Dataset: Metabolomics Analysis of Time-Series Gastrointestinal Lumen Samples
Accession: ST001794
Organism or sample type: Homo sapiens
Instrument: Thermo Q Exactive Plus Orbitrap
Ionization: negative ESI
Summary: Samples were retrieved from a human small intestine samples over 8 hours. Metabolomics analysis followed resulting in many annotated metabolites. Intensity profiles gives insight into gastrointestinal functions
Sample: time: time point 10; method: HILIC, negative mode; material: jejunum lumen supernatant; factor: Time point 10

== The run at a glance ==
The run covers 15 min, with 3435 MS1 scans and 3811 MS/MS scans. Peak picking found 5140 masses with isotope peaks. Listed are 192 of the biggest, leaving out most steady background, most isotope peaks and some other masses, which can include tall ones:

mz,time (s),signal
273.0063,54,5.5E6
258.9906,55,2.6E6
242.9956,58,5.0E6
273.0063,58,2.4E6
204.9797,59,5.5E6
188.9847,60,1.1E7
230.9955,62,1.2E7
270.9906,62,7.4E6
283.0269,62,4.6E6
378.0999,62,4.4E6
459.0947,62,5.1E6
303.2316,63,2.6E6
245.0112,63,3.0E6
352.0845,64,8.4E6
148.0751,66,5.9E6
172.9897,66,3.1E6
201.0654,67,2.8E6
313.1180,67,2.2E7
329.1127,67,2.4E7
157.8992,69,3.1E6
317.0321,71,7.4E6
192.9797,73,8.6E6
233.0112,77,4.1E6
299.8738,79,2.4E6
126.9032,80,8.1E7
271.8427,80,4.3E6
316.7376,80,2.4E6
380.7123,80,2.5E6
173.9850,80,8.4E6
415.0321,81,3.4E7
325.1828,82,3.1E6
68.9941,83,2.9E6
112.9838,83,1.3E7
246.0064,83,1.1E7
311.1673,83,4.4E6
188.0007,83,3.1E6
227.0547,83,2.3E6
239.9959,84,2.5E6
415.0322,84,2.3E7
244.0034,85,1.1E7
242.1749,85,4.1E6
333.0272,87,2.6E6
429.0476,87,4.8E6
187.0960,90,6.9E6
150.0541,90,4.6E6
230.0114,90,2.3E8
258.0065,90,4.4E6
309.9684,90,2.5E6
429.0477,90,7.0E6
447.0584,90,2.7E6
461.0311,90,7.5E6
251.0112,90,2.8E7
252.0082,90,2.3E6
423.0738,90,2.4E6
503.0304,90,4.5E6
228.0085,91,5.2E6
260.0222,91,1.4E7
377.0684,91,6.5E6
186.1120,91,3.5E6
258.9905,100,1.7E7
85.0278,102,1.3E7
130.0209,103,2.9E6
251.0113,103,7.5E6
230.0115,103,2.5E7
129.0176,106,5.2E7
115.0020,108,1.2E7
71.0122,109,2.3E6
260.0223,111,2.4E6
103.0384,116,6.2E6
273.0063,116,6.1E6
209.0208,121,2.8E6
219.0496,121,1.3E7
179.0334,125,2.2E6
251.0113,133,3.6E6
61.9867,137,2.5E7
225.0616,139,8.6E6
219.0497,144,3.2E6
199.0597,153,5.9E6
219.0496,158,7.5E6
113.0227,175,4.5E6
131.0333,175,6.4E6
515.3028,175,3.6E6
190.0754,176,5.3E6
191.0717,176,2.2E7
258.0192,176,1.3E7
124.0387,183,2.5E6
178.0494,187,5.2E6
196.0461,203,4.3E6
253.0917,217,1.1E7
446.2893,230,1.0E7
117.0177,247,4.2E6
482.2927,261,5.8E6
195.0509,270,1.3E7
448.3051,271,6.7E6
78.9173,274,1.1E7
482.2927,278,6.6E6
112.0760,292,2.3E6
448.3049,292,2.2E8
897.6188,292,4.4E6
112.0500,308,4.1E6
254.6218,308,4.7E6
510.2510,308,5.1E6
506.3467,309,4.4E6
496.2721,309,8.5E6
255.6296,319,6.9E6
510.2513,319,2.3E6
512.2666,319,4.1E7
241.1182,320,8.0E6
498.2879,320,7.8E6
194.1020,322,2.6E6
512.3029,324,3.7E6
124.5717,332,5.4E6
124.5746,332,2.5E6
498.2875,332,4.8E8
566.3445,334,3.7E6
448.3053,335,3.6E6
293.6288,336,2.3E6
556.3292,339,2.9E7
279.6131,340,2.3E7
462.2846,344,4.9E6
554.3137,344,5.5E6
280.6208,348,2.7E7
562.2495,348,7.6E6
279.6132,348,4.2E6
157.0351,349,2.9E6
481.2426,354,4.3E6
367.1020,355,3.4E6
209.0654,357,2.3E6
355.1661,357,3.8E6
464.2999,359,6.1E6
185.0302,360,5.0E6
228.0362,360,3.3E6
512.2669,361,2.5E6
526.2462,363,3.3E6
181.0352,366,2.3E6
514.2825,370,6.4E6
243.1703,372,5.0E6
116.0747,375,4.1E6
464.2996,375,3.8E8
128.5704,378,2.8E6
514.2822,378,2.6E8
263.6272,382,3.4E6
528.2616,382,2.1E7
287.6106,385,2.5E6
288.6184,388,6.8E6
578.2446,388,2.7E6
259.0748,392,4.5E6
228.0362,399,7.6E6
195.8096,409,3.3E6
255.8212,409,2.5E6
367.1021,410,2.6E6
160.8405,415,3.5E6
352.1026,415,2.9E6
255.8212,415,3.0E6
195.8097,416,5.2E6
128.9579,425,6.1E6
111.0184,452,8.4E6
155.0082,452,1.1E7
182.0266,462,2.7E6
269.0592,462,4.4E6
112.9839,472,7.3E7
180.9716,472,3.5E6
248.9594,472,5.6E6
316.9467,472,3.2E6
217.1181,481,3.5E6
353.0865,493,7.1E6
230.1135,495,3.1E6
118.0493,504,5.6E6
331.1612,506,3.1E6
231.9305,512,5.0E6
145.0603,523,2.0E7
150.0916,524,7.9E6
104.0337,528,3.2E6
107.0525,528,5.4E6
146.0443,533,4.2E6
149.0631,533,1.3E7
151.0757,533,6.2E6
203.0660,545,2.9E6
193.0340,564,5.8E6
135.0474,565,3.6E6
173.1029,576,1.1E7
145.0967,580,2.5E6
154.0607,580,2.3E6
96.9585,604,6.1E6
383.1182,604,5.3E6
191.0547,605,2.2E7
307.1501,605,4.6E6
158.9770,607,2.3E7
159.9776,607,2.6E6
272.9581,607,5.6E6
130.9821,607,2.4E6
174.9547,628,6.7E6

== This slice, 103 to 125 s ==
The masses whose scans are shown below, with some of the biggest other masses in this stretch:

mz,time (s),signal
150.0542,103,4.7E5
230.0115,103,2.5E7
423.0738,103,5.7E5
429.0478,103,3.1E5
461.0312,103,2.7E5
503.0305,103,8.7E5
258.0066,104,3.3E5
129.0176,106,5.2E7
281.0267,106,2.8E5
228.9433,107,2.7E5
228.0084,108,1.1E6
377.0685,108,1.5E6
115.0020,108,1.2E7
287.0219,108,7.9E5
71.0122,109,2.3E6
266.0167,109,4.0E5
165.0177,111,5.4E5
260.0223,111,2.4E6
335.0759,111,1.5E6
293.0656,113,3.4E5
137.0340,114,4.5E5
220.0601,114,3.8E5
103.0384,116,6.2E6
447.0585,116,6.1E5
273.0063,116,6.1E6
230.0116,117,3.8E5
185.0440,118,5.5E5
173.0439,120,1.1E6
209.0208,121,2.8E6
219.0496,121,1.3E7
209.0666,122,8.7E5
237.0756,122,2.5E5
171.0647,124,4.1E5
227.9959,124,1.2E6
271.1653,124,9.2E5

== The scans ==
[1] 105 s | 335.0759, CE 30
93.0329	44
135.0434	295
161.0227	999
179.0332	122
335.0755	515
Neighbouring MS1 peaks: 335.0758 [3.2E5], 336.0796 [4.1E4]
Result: Best ion formula, uncertain: C16H15O8-. Estimated probability 0.87. Likely class: Cinnamic acids and derivatives.
Peak formulas, by exact mass: 93.0329: C6H5O- | 135.0434: C8H7O2- | 161.0227: C9H5O3- | 179.0332: C9H7O4- | 335.0755: C16H15O8- precursor

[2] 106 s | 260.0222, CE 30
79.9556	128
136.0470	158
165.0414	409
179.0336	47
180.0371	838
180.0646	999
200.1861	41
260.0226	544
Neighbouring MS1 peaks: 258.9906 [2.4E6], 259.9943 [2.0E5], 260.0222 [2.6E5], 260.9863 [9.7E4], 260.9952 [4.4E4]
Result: Likely formula C9H11NO6S ([M-H]-, ion C9H10NO6S-). Estimated probability 0.95.
Candidates for C9H11NO6S [M-H]-, with the chance of each: tyrosine O-sulfate, NC(Cc1ccc(OS(=O)(=O)O)cc1)C(=O)O (0.13) | (4-acetamido-2-methoxyphenyl) hydrogen sulfate, COc1cc(NC(C)=O)ccc1OS(=O)(=O)O (0.13) | none of these (0.74)
Peak formulas, by exact mass: 165.0414: C8H7NO3-• | 179.0336: C9H7O4- | 180.0646: C9H10NO3- | 260.0226: C9H10NO6S- precursor

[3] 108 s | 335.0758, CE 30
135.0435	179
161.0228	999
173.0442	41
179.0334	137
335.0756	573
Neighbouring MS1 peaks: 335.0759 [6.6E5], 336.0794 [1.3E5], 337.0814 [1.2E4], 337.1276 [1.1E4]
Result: Likely formula C16H16O8 ([M-H]-, ion C16H15O8-). Estimated probability 0.87. Likely class: Cinnamic acids and derivatives.
Candidates for C16H16O8 [M-H]-, with the chance of each: 3-Caffeoylquinic acid lactone, O=C(C=Cc1ccc(O)c(O)c1)OC1CC2(O)CC(OC2=O)C1O (0.10) | 4-Caffeoyl-1,5-quinide, O=C(C=Cc1ccc(O)c(O)c1)OC1C(O)CC2(O)CC1OC2=O (0.09) | 4-o-caffeoylshikimic acid, O=C(C=Cc1ccc(O)c(O)c1)OC1C(O)C=C(C(=O)O)CC1O (0.04) | Dactylifric acid, O=C(C=Cc1ccc(O)c(O)c1)OC1C=C(C(=O)O)CC(O)C1O (0.04) | O=C(C=Cc1ccc(O)c(O)c1)OC1CC2(O)CC(O)C1OC2=O (0.03) | none of these (0.70)
Peak formulas, by exact mass: 135.0435: C8H7O2- | 161.0228: C9H5O3- | 173.0442: C7H9O5- | 179.0334: C9H7O4- | 335.0756: C16H15O8- precursor

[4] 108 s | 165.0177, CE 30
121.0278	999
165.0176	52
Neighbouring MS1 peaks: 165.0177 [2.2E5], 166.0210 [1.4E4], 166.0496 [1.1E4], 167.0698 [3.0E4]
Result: Likely formula C8H6O4 ([M-H]-, ion C8H5O4-). Estimated probability 0.96.
Peak formulas, by exact mass: 121.0278: C7H5O2- | 165.0176: C8H5O4- precursor

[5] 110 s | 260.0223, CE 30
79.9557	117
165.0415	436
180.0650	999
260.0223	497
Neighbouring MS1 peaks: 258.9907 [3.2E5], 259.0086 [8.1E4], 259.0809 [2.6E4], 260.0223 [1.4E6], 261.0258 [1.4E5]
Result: Likely formula C9H11NO6S ([M-H]-, ion C9H10NO6S-). Estimated probability 1.00.
Candidates for C9H11NO6S [M-H]-, with the chance of each: (4-acetamido-2-methoxyphenyl) hydrogen sulfate, COc1cc(NC(C)=O)ccc1OS(=O)(=O)O (0.33) | none of these (0.67)
Peak formulas, by exact mass: 165.0415: C8H7NO3-• | 180.0650: C9H10NO3- | 260.0223: C9H10NO6S- precursor

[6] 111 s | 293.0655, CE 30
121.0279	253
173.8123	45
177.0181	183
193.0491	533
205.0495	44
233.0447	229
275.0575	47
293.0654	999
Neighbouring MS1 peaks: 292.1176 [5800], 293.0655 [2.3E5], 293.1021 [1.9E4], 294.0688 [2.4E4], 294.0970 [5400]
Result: Ion formula C14H13O7-; adduct and structure open. Estimated probability 0.96.
Peak formulas, by exact mass: 121.0279: C7H5O2- | 177.0181: C9H5O4- | 193.0491: C10H9O4- | 205.0495: C11H9O4- | 293.0654: C14H13O7- precursor

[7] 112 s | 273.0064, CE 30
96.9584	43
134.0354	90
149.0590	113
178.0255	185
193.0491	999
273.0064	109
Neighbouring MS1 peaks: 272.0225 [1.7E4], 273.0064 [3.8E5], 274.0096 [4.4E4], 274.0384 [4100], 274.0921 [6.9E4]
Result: Likely formula C10H10O7S ([M-H]-, ion C10H9O7S-). Estimated probability 1.00. Likely class: Cinnamic acids and derivatives.
Candidates for C10H10O7S [M-H]-, with the chance of each: ferulic acid 4-sulfate, COc1cc(C=CC(=O)O)ccc1OS(=O)(=O)O (0.48) | Isoferulic acid 3-sulfate, COc1ccc(C=CC(=O)O)cc1OS(=O)(=O)O (0.09) | none of these (0.43)
Peak formulas, by exact mass: 96.9584: HO4S- | 149.0590: C9H9O2- | 178.0255: C9H6O4-• | 193.0491: C10H9O4- | 273.0064: C10H9O7S- precursor

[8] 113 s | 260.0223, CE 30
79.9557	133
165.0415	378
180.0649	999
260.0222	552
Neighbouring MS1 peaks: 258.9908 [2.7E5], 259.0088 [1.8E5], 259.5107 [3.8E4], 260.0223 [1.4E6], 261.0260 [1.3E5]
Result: Likely formula C9H11NO6S ([M-H]-, ion C9H10NO6S-). Estimated probability 1.00.
Candidates for C9H11NO6S [M-H]-, with the chance of each: (4-acetamido-2-methoxyphenyl) hydrogen sulfate, COc1cc(NC(C)=O)ccc1OS(=O)(=O)O (0.33) | none of these (0.67)
Peak formulas, by exact mass: 165.0415: C8H7NO3-• | 180.0649: C9H10NO3- | 260.0222: C9H10NO6S- precursor

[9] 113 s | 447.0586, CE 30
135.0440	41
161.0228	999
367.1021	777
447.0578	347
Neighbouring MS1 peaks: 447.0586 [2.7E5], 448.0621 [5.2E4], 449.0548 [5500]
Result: Likely formula C17H20O12S ([M-H]-, ion C17H19O12S-). Estimated probability 0.99.
Peak formulas, by exact mass: 135.0440: C8H7O2- | 161.0228: C9H5O3- | 447.0578: C17H19O12S- precursor

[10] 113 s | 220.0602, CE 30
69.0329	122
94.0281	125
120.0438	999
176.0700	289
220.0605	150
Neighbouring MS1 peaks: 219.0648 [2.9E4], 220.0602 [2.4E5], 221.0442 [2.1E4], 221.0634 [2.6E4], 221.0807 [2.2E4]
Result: Best ion formula, uncertain: C11H10NO4-. Estimated probability 0.74.
Peak formulas, by exact mass: 94.0281: C5H4NO- | 120.0438: C7H6NO- | 176.0700: C10H10NO2- | 220.0605: C11H10NO4- precursor

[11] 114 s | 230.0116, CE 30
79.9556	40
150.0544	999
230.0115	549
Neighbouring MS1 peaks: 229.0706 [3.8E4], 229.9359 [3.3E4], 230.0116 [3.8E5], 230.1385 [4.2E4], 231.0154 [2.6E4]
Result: Best structure, with high confidence: Paracetamol sulfate, CC(=O)Nc1ccc(OS(=O)(=O)O)cc1 (C8H9NO5S, [M-H]-). Estimated probability 0.96.
Candidates for C8H9NO5S [M-H]-, with the chance of each: Paracetamol sulfate, CC(=O)Nc1ccc(OS(=O)(=O)O)cc1 (0.96) | none of these (0.04)
Peak formulas, by exact mass: 150.0544: C8H8NO2- (piece *Oc1ccc(NC(C)=O)cc1) | 230.0115: C8H8NO5S- precursor

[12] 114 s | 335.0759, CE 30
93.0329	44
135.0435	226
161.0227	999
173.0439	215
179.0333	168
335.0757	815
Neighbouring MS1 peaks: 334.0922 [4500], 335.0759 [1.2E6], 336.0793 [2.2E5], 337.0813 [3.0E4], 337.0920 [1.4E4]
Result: Best ion formula, uncertain: C16H15O8-. Estimated probability 0.87. Likely class: Cinnamic acids and derivatives.
Peak formulas, by exact mass: 93.0329: C6H5O- | 135.0435: C8H7O2- | 161.0227: C9H5O3- | 173.0439: C7H9O5- | 179.0333: C9H7O4- | 335.0757: C16H15O8- precursor

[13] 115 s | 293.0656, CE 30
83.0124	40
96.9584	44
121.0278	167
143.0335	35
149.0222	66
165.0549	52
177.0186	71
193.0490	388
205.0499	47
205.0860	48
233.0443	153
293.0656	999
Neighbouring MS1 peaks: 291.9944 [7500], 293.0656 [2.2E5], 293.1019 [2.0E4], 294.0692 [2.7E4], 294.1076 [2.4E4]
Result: Ion formula C14H13O7-; adduct and structure open. Estimated probability 0.96.
Peak formulas, by exact mass: 83.0124: C4H3O2- | 121.0278: C7H5O2- | 143.0335: C6H7O4- | 149.0222: C8H5O3- | 165.0549: C9H9O3- | 177.0186: C9H5O4- | 193.0490: C10H9O4- | 205.0499: C11H9O4- | 205.0860: C12H13O3- | 233.0443: C12H9O5- | 293.0656: C14H13O7- precursor

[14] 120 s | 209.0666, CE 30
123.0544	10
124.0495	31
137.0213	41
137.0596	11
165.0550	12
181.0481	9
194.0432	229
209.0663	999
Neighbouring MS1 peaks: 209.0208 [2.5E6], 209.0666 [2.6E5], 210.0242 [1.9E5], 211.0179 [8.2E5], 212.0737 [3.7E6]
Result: Ion formula C8H9N4O3-; adduct and structure open. Estimated probability 1.00. Likely class: Imidazopyrimidines.
Peak formulas, by exact mass: 123.0544: C6H7N2O- | 124.0495: C5H6N3O- | 137.0213: C5H3N3O2-• | 194.0432: C7H6N4O3-• | 209.0663: C8H9N4O3- precursor

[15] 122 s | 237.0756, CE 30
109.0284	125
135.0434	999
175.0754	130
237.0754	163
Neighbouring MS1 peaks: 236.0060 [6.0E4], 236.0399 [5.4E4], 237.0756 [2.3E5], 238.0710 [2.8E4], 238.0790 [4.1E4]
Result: Likely formula C12H14O5 ([M-H]-, ion C12H13O5-). Estimated probability 0.94.
Peak formulas, by exact mass: 109.0284: C6H5O2- | 135.0434: C8H7O2- | 175.0754: C11H11O2- | 237.0754: C12H13O5- precursor

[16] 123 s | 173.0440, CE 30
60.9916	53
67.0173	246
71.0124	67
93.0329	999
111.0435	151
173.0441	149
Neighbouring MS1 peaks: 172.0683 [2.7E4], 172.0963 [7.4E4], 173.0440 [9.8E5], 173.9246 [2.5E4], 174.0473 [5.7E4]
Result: C7H10O5, [M-H]-: shikimic acid or an isomer (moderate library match). C1(O)CC(C(=O)O)=CC(O)C1O. Class: Organic oxygen compounds / Organooxygen compounds.
Peak formulas, by exact mass: 71.0124: C3H3O2- | 93.0329: C6H5O- | 111.0435: C6H7O2- | 173.0441: C7H9O5- precursor

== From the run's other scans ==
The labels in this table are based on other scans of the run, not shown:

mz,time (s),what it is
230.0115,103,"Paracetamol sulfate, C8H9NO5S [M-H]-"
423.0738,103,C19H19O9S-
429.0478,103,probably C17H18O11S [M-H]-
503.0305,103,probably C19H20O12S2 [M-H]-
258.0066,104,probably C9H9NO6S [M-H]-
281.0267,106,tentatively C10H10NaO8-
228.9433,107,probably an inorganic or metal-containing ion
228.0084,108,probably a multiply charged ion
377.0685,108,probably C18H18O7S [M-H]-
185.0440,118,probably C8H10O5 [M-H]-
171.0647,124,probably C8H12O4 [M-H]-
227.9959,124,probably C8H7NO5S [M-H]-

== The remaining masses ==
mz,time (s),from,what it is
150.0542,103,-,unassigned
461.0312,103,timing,probably [2M-H]- of the molecule that gives 230.0115 (Paracetamol sulfate)
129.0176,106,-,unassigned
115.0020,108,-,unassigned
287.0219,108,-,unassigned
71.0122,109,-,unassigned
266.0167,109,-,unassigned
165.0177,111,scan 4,probably C8H6O4 [M-H]-
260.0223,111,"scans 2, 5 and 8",probably C9H11NO6S [M-H]-
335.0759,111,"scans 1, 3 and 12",probably C16H16O8 [M-H]-
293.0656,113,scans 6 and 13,C14H13O7-
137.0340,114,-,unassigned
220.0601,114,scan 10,tentatively C11H10NO4-
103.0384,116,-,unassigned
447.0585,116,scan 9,probably C17H20O12S [M-H]-
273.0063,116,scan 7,probably C10H10O7S [M-H]-
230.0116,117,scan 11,"Paracetamol sulfate, C8H9NO5S [M-H]-"
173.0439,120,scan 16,"tentatively shikimic acid or an isomer, C7H10O5 [M-H]-"
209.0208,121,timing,probably [M+Cl]- of the molecule that gives 173.0439 (tentatively shikimic acid or an isomer)
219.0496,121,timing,probably [M+HCOO]- of the molecule that gives 173.0439 (tentatively shikimic acid or an isomer)
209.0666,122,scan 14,C8H9N4O3-
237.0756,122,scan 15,probably C12H14O5 [M-H]-
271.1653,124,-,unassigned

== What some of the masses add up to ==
- At 103 s, 2 masses probably come from one molecule, Paracetamol sulfate (C8H9NO5S): 230.0115 [M-H]- and 461.0312 [2M-H]-.
- At 120 s, 3 masses probably come from one molecule, tentatively shikimic acid or an isomer (C7H10O5): 173.0439 [M-H]-, 219.0496 [M+HCOO]- and 209.0208 [M+Cl]-.